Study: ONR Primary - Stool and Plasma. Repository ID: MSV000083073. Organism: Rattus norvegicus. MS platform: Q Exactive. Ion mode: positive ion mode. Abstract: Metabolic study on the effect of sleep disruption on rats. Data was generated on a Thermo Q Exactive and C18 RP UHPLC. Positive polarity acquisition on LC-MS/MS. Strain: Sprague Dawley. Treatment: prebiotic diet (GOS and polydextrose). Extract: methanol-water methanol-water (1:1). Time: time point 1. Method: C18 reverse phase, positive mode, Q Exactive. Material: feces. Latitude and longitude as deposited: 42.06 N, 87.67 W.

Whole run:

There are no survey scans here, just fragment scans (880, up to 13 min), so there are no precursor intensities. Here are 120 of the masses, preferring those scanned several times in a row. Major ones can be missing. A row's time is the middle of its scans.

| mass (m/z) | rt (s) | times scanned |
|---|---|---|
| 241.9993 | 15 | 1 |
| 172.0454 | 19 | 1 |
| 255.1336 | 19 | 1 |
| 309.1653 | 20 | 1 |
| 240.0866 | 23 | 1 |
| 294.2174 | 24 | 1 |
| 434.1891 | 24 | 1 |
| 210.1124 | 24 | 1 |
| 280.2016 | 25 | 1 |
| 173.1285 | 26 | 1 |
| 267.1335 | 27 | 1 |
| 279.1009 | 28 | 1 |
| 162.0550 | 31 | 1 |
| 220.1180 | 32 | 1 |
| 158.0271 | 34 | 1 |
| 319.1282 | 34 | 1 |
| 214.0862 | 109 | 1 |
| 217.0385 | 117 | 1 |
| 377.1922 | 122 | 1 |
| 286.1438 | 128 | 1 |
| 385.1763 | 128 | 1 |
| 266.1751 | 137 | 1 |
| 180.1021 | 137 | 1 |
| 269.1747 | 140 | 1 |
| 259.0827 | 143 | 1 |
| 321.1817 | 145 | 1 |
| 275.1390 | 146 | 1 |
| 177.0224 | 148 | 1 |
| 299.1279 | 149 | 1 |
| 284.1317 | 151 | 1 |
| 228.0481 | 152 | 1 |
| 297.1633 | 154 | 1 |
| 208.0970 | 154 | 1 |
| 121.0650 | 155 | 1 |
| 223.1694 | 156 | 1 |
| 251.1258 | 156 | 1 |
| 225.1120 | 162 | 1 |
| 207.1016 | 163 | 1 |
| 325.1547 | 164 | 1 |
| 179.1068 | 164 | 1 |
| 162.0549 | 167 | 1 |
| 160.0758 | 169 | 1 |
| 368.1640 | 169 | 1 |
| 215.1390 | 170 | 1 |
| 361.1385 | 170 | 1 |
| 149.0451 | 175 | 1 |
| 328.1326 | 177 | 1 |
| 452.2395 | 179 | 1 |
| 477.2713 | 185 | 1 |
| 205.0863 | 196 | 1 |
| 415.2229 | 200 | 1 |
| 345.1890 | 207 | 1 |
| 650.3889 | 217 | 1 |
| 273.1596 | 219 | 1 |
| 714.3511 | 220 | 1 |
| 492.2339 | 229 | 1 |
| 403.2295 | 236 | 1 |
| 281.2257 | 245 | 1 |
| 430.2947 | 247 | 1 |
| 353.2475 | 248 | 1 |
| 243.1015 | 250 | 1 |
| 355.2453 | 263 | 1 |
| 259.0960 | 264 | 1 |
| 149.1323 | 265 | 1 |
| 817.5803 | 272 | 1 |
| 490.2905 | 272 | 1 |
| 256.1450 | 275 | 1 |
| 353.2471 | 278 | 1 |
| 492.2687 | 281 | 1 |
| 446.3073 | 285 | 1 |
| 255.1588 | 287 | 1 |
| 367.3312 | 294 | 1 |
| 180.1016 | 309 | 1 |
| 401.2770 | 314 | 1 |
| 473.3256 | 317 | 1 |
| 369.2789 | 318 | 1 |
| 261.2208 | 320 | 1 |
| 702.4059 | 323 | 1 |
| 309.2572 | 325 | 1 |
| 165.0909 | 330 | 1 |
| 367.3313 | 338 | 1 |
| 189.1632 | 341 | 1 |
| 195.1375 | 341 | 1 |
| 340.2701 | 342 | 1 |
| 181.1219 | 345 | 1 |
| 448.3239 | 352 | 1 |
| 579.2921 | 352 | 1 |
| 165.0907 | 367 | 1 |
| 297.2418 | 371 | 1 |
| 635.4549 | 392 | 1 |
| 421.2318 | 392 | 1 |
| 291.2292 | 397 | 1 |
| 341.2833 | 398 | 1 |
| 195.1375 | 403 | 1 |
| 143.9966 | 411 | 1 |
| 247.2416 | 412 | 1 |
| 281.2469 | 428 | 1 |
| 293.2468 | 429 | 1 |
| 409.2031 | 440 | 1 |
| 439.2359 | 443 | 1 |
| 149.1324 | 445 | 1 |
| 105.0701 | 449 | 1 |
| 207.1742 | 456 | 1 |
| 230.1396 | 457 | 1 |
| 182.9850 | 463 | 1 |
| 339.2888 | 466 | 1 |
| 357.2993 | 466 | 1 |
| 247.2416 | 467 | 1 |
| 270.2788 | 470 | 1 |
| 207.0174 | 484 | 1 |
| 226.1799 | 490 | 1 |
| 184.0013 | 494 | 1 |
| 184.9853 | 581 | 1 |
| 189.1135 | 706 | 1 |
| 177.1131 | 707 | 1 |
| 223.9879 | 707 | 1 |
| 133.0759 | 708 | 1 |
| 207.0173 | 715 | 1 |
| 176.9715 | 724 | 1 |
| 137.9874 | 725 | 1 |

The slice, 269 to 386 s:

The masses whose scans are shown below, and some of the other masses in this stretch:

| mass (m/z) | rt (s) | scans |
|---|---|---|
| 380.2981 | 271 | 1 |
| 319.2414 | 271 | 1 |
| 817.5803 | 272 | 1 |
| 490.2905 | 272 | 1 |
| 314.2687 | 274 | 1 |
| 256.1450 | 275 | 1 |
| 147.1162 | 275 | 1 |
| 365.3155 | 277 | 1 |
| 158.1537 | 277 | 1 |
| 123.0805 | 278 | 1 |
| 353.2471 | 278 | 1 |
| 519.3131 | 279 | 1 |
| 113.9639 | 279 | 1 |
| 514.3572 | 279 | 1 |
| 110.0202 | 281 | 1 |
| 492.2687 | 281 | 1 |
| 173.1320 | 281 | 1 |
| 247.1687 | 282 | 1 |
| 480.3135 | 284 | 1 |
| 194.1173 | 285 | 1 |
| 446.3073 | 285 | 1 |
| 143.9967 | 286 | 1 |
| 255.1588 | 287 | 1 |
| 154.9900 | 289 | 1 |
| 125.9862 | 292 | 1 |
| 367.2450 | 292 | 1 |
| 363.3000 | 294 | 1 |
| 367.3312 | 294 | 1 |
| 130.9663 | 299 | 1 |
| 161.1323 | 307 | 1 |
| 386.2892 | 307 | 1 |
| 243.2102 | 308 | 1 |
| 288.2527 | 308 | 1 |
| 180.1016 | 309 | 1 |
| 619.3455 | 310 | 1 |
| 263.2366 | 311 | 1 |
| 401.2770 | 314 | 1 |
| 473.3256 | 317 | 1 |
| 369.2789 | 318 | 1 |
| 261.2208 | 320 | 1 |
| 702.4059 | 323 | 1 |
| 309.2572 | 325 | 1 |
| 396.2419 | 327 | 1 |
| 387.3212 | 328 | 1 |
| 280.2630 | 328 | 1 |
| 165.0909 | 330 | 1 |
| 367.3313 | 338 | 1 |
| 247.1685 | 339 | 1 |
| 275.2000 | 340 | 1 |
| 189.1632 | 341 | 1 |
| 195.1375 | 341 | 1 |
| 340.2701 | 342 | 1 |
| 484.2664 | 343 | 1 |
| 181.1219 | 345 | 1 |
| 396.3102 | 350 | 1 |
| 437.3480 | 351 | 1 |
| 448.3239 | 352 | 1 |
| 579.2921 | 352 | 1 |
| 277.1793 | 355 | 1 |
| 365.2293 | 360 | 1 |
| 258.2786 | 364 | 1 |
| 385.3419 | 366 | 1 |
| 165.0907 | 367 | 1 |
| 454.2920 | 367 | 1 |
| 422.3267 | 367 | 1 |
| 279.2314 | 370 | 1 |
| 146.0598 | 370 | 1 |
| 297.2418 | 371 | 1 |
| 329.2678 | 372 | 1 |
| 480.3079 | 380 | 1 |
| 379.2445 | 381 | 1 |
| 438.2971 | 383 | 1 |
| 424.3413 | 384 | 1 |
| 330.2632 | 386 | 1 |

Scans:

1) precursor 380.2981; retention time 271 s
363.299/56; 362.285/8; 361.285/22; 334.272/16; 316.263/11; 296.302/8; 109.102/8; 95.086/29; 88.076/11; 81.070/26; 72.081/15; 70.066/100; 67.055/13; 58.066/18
Ion formula probably C22H39N2O3+. What was isolated is the M+1 isotope of that ion.

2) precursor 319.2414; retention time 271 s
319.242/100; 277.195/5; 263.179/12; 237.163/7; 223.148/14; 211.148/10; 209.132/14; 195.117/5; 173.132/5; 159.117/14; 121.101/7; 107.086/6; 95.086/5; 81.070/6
Ion formula probably C24H31+. Another ion of the same compound would help confirm this.
Peak formulas, by exact mass:
- 81.070 C6H9+
- 95.086 C7H11+
- 107.086 C8H11+
- 121.101 C9H13+
- 159.117 C12H15+
- 173.132 C13H17+
- 195.117 C15H15+
- 209.132 C16H17+
- 211.148 C16H19+
- 223.148 C17H19+ loss of C7H12
- 237.163 C18H21+ loss of C6H10
- 263.179 C20H23+ loss of C4H8
- 277.195 C21H25+ loss of C3H6
- 319.242 C24H31+ precursor

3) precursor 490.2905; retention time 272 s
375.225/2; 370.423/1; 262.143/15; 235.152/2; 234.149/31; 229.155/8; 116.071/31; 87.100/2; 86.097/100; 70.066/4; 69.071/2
Ion formula probably C26H40N3O6+.
Peak formulas, by exact mass:
- 86.097 C5H12N+
- 116.071 C5H10NO2+
- 229.155 C11H21N2O3+
- 234.149 C14H20NO2+
- 262.143 C15H20NO3+

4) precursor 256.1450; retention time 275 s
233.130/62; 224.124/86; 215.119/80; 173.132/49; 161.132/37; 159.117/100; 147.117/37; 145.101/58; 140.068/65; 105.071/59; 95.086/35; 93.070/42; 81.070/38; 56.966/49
Fragments with one fitting formula: 173.132 C13H17+, 161.132 C12H17+, 159.117 C12H15+, 147.117 C11H15+, 145.101 C11H13+, 105.071 C8H9+, 95.086 C7H11+, 93.070 C7H9+, 81.070 C6H9+.

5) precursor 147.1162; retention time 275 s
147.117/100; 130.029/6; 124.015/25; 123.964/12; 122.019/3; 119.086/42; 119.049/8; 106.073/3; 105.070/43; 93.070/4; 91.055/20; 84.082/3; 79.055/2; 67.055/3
Ion formula probably C11H15+. A better scan would help confirm this.
Peak formulas, by exact mass:
- 67.055 C5H7+ loss of C6H8
- 79.055 C6H7+ loss of C5H8
- 91.055 C7H7+ loss of C4H8
- 93.070 C7H9+ loss of C4H6
- 105.070 C8H9+ loss of C3H6
- 119.086 C9H11+ loss of C2H4
- 147.117 C11H15+ precursor

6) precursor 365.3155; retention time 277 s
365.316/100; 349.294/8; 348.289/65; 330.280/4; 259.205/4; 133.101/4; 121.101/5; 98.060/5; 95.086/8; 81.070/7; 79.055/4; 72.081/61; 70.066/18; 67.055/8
Tentatively the lipid FA 18:3;O amide of putrescine (C22H40N2O2, [M+H]+).
Peak formulas, by exact mass:
- 67.055 C5H7+
- 70.066 C4H8N+
- 72.081 C4H10N+
- 79.055 C6H7+
- 81.070 C6H9+
- 95.086 C7H11+
- 98.060 C5H8NO+
- 121.101 C9H13+
- 133.101 C10H13+
- 330.280 C22H36NO+ loss of H2O + NH3
- 348.289 C22H38NO2+ loss of NH3
- 365.316 C22H41N2O2+ precursor

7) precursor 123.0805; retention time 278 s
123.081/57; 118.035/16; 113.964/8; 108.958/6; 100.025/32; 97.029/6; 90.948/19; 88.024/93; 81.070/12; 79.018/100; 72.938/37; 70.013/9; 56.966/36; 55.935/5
Ion C8H11O+, likely [M+H]+ of C8H10O; structure open. Much of the strong signal is not assigned to this ion.

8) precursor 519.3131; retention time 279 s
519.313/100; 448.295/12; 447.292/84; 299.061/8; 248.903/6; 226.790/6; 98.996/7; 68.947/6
Ion formula probably C24H48NaO10+. A better scan would help confirm this.
Peak formulas, by exact mass:
- 447.292 C21H44NaO8+ loss of C3H4O2
- 519.313 C24H48NaO10+ precursor

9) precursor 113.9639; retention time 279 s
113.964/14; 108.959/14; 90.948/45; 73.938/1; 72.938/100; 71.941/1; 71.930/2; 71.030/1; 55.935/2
Likely iron adduct ion: FeC2H4NO+.

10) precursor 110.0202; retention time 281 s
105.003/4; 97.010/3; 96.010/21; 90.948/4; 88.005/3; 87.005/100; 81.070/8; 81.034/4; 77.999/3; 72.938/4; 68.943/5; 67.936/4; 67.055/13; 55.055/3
No annotation.

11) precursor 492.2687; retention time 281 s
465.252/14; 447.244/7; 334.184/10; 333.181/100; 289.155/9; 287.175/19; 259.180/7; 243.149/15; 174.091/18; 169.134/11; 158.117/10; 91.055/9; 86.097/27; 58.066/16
Ion formula probably C25H38N3O7+.
Peak formulas, by exact mass:
- 58.066 C3H8N+
- 86.097 C5H12N+
- 91.055 C7H7+
- 158.117 C8H16NO2+
- 169.134 C9H17N2O+
- 174.091 C11H12NO+
- 243.149 C15H19N2O+
- 259.180 C16H23N2O+
- 287.175 C17H23N2O2+
- 289.155 C16H21N2O3+
- 333.181 C18H25N2O4+

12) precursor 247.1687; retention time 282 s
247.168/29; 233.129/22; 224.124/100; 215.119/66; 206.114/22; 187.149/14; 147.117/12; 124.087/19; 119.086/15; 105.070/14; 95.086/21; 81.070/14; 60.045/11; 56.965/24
Composition C16H23O2+; not identified further. Much of the strong signal is not assigned to this ion.

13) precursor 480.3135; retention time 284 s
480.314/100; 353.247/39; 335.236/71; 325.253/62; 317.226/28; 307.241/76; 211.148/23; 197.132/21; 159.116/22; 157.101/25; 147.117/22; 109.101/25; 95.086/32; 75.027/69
Ion C27H46NO4S+, likely [M+H]+ of C27H45NO4S; structure open.
Peak formulas, by exact mass:
- 75.027 C3H7S+
- 95.086 C7H11+
- 109.101 C8H13+
- 147.117 C11H15+
- 157.101 C12H13+
- 159.116 C12H15+
- 197.132 C15H17+
- 211.148 C16H19+
- 317.226 C24H29+
- 325.253 C23H33O+
- 335.236 C24H31O+
- 353.247 C24H33O2+
- 480.314 C27H46NO4S+ precursor
Candidates for C27H45NO4S [M+H]+, with the chance of each:
- CSCCNC(=O)C=CC(C)C1CCC2C3C(O)C(O)C4CC(O)CCC4(C)C3CCC12C (in silico) (11%)
- CSCCNC(=O)CC=C(C)C1CCC2C3C(O)CC4CC(O)CCC4(C)C3CC(O)C12C (in silico) (4%)
- other (85%)

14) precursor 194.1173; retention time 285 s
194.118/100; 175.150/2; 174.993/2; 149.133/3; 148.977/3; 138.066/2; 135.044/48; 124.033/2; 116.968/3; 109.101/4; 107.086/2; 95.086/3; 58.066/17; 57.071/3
Ion C11H16NO2+, likely [M]+ of C11H16NO2; structure open.
Peak formulas, by exact mass:
- 57.071 C4H9+
- 58.066 C3H8N+
- 95.086 C7H11+ loss of C4H5NO2
- 107.086 C8H11+ loss of C3H5NO2
- 109.101 C8H13+ loss of C3H3NO2
- 135.044 C8H7O2+ loss of C3H9N
- 194.118 C11H16NO2+ precursor
Candidates for C11H16NO2 [M]+, with the chance of each:
- (4-carboxyphenyl)methyl-trimethylazanium, C[N+](C)(C)Cc1ccc(C(=O)O)cc1 (46%)
- other (54%)

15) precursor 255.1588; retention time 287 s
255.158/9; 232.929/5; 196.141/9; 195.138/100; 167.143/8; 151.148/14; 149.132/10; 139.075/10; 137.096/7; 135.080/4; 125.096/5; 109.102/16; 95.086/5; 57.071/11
Ion C14H23O4+, likely [M+H]+ of C14H22O4; structure open.
Peak formulas, by exact mass:
- 57.071 C4H9+
- 95.086 C7H11+
- 109.102 C8H13+
- 125.096 C8H13O+
- 137.096 C9H13O+
- 139.075 C8H11O2+
- 149.132 C11H17+
- 151.148 C11H19+
- 167.143 C11H19O+ loss of C3H4O3
- 195.138 C12H19O2+ loss of C2H4O2
- 255.158 C14H23O4+ precursor

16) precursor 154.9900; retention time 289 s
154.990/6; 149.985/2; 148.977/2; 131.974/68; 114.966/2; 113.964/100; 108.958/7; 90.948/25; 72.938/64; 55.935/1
Likely inorganic or metal-containing ion.

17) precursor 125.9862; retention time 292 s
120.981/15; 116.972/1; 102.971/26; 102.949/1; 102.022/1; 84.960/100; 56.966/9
Likely calcium adduct ion: CaC3H4NO2+.

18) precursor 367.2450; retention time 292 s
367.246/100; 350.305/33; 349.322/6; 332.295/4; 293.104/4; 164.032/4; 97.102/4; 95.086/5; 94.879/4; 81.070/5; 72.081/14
Fragments with one fitting formula: 97.102 C7H13+, 95.086 C7H11+, 81.070 C6H9+, 72.081 C4H10N+.

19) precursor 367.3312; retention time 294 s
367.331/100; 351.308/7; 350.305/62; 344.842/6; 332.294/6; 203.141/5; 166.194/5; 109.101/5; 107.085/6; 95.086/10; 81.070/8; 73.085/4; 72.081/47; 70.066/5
Tentatively the lipid FA 18:2;O amide of putrescine (C22H42N2O2, [M+H]+).
Peak formulas, by exact mass:
- 70.066 C4H8N+
- 72.081 C4H10N+
- 81.070 C6H9+
- 95.086 C7H11+
- 107.085 C8H11+
- 109.101 C8H13+
- 332.294 C22H38NO+ loss of H2O + NH3
- 350.305 C22H40NO2+ loss of NH3
- 367.331 C22H43N2O2+ precursor

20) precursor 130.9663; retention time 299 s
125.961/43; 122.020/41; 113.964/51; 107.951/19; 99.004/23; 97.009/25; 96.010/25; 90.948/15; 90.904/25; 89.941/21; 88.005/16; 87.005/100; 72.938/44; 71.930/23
Likely iron adduct ion: FeC2H5NO2+.

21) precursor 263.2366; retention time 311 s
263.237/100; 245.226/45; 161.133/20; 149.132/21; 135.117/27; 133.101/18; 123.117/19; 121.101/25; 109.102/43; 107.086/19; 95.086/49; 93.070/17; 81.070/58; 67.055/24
Composition C18H31O+; not identified further.
Peak formulas, by exact mass:
- 67.055 C5H7+
- 81.070 C6H9+
- 93.070 C7H9+
- 95.086 C7H11+
- 107.086 C8H11+
- 109.102 C8H13+
- 121.101 C9H13+
- 123.117 C9H15+
- 133.101 C10H13+
- 135.117 C10H15+
- 149.132 C11H17+
- 161.133 C12H17+
- 245.226 C18H29+ loss of H2O
- 263.237 C18H31O+ precursor

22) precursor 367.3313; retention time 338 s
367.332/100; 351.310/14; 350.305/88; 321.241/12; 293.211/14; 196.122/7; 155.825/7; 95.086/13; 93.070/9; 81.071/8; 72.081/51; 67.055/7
Tentatively the lipid FA 18:2;O amide of putrescine (C22H42N2O2, [M+H]+).
Peak formulas, by exact mass:
- 67.055 C5H7+
- 72.081 C4H10N+
- 81.071 C6H9+
- 93.070 C7H9+
- 95.086 C7H11+
- 350.305 C22H40NO2+ loss of NH3
- 367.332 C22H43N2O2+ precursor

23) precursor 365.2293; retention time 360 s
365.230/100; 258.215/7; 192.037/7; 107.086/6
Ion formula probably C19H34NaO5+. Another ion of the same compound would help confirm this.

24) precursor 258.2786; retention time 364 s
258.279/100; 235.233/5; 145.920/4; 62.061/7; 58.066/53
Composition C16H36NO+; not identified further.
Peak formulas, by exact mass:
- 58.066 C3H8N+
- 62.061 C2H8NO+
- 258.279 C16H36NO+ precursor

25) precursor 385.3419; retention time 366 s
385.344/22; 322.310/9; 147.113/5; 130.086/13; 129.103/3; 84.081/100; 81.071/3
Ion C22H45N2O3+, likely [M+H]+ of C22H44N2O3; structure open.
Peak formulas, by exact mass:
- 84.081 C5H10N+
- 130.086 C6H12NO2+
- 147.113 C6H15N2O2+
- 322.310 C21H40NO+ loss of CH5NO2
- 385.344 C22H45N2O3+ precursor
Candidates for C22H44N2O3 [M+H]+, with the chance of each:
- 2-amino-6-(hexadecanoylamino)hexanoic acid, CCCCCCCCCCCCCCCC(=O)NCCCCC(N)C(=O)O (18%)
- Lys-C16:0, CCCCCCCCCCCCCCCC(=O)NC(CCCCN)C(=O)O (12%)
- other (70%)

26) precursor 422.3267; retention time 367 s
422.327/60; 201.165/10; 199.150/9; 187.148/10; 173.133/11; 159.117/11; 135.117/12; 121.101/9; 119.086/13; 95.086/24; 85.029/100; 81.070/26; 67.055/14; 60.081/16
Composition C25H44NO4+; not identified further.
Peak formulas, by exact mass:
- 60.081 C3H10N+
- 67.055 C5H7+
- 81.070 C6H9+
- 85.029 C4H5O2+
- 95.086 C7H11+
- 119.086 C9H11+
- 121.101 C9H13+
- 135.117 C10H15+
- 159.117 C12H15+
- 173.133 C13H17+
- 187.148 C14H19+
- 201.165 C15H21+
- 422.327 C25H44NO4+ precursor

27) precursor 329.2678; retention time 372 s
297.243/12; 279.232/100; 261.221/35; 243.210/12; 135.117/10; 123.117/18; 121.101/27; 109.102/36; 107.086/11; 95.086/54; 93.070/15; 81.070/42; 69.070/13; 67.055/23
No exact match. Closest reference: 8-hydroxy-8-(3-octyloxiran-2-yl)octanoic acid, CCCCCCCCC1OC1C(O)CCCCCCC(=O)O ([M+H]+ 315.2530), shifted by +14.0157 (+CH2). That gives C19H36O4 ([M+H]+). Treat the relationship as a lead only.
Peak formulas, by exact mass:
- 81.070 C6H9+
- 93.070 C7H9+
- 95.086 C7H11+
- 107.086 C8H11+
- 109.102 C8H13+
- 121.101 C9H13+
- 123.117 C9H15+
- 135.117 C10H15+
- 243.210 C18H27+
- 261.221 C18H29O+
- 279.232 C18H31O2+

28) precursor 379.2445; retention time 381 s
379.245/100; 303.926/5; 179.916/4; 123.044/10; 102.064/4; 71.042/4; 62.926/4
Ion formula probably C20H36NaO5+. Another ion of the same compound would help confirm this.

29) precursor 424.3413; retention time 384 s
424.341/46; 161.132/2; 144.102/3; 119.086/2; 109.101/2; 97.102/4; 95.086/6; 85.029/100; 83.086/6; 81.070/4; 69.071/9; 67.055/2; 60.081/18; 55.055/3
Composition C25H46NO4+; not identified further. Likely class: Fatty Acyls.
Peak formulas, by exact mass:
- 60.081 C3H10N+
- 69.071 C5H9+
- 83.086 C6H11+
- 85.029 C4H5O2+
- 95.086 C7H11+
- 97.102 C7H13+
- 424.341 C25H46NO4+ precursor

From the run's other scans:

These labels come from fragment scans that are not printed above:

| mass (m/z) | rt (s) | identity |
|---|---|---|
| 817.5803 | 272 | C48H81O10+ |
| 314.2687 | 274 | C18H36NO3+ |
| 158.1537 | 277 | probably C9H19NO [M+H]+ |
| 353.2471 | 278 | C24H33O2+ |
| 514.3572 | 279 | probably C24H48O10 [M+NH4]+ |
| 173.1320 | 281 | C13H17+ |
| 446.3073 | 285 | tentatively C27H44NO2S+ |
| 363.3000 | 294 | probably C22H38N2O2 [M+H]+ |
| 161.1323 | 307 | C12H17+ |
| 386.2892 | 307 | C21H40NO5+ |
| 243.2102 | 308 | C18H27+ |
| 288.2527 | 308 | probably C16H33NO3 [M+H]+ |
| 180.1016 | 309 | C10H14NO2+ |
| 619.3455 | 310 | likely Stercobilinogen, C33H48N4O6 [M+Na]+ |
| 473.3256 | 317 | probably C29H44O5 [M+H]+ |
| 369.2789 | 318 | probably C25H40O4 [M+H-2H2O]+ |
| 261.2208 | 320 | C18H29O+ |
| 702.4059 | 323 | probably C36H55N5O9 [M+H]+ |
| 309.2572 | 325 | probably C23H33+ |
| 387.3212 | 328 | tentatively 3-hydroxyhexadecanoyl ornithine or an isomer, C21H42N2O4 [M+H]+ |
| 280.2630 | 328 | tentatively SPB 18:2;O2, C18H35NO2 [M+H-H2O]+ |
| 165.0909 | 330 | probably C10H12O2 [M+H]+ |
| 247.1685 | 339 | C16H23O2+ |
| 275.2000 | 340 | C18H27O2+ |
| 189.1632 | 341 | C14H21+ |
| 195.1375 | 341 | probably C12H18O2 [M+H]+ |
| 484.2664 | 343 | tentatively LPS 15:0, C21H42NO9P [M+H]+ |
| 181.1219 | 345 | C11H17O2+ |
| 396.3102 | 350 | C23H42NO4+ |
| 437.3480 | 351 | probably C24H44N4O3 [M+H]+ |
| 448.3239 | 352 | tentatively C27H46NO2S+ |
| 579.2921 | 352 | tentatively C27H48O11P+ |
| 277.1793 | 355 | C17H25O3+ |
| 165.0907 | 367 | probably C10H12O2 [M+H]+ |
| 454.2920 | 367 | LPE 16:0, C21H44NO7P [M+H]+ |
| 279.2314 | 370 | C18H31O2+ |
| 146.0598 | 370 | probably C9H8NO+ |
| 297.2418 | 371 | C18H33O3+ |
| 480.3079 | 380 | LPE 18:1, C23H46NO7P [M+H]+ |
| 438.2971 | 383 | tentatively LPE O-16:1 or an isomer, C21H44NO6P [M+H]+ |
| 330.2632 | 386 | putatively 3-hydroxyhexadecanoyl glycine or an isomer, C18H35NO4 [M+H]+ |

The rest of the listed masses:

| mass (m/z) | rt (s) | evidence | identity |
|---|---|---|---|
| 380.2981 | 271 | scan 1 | perhaps an isotope peak of C22H39N2O3+ |
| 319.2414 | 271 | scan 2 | tentatively C24H31+ |
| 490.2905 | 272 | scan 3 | tentatively C26H40N3O6+ |
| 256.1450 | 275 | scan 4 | unlabelled |
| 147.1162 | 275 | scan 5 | tentatively C11H15+ |
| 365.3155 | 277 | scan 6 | tentatively FA 18:3;O amide of putrescine, C22H40N2O2 [M+H]+ |
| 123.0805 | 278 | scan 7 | probably C8H10O [M+H]+ (the spectrum may be mixed) |
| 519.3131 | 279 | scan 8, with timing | probably [M+Na]+ of the molecule that gives 514.3572 (C24H48O10) |
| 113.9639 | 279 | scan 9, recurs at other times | probably an iron adduct ion (perhaps background, or a peak's tail) |
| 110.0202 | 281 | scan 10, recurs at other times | unlabelled (perhaps background, or a peak's tail) |
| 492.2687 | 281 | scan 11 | tentatively C25H38N3O7+ |
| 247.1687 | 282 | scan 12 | probably C16H23O2+ (the spectrum may be mixed) |
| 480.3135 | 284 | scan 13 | probably C27H45NO4S [M+H]+ |
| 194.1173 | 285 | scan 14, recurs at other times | probably C11H16NO2 [M]+ (perhaps background, or a peak's tail) |
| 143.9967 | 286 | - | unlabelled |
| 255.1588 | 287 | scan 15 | probably C14H22O4 [M+H]+ |
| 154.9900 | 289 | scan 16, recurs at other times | probably an inorganic or metal-containing ion (perhaps background, or a peak's tail) |
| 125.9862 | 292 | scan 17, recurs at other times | probably a calcium adduct ion (perhaps background, or a peak's tail) |
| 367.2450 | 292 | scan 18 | unlabelled |
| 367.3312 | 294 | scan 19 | tentatively FA 18:2;O amide of putrescine, C22H42N2O2 [M+H]+ |
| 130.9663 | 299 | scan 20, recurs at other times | probably an iron adduct ion (perhaps background, or a peak's tail) |
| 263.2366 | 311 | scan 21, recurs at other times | C18H31O+ (perhaps background, or a peak's tail) |
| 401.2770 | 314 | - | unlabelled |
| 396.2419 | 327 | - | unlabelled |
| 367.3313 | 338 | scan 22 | tentatively FA 18:2;O amide of putrescine, C22H42N2O2 [M+H]+ |
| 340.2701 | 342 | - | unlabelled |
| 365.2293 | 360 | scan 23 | tentatively C19H34NaO5+ |
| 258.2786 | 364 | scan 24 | C16H36NO+ |
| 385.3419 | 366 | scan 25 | probably C22H44N2O3 [M+H]+ |
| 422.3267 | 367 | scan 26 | C25H44NO4+ |
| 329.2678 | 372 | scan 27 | probably C19H36O4 [M+H]+ |
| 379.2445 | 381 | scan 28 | tentatively C20H36NaO5+ |
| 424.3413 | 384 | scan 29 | C25H46NO4+ |

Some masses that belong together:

- At 279 s, 2 masses probably come from one molecule, C24H48O10: 514.3572 [M+NH4]+ and 519.3131 [M+Na]+.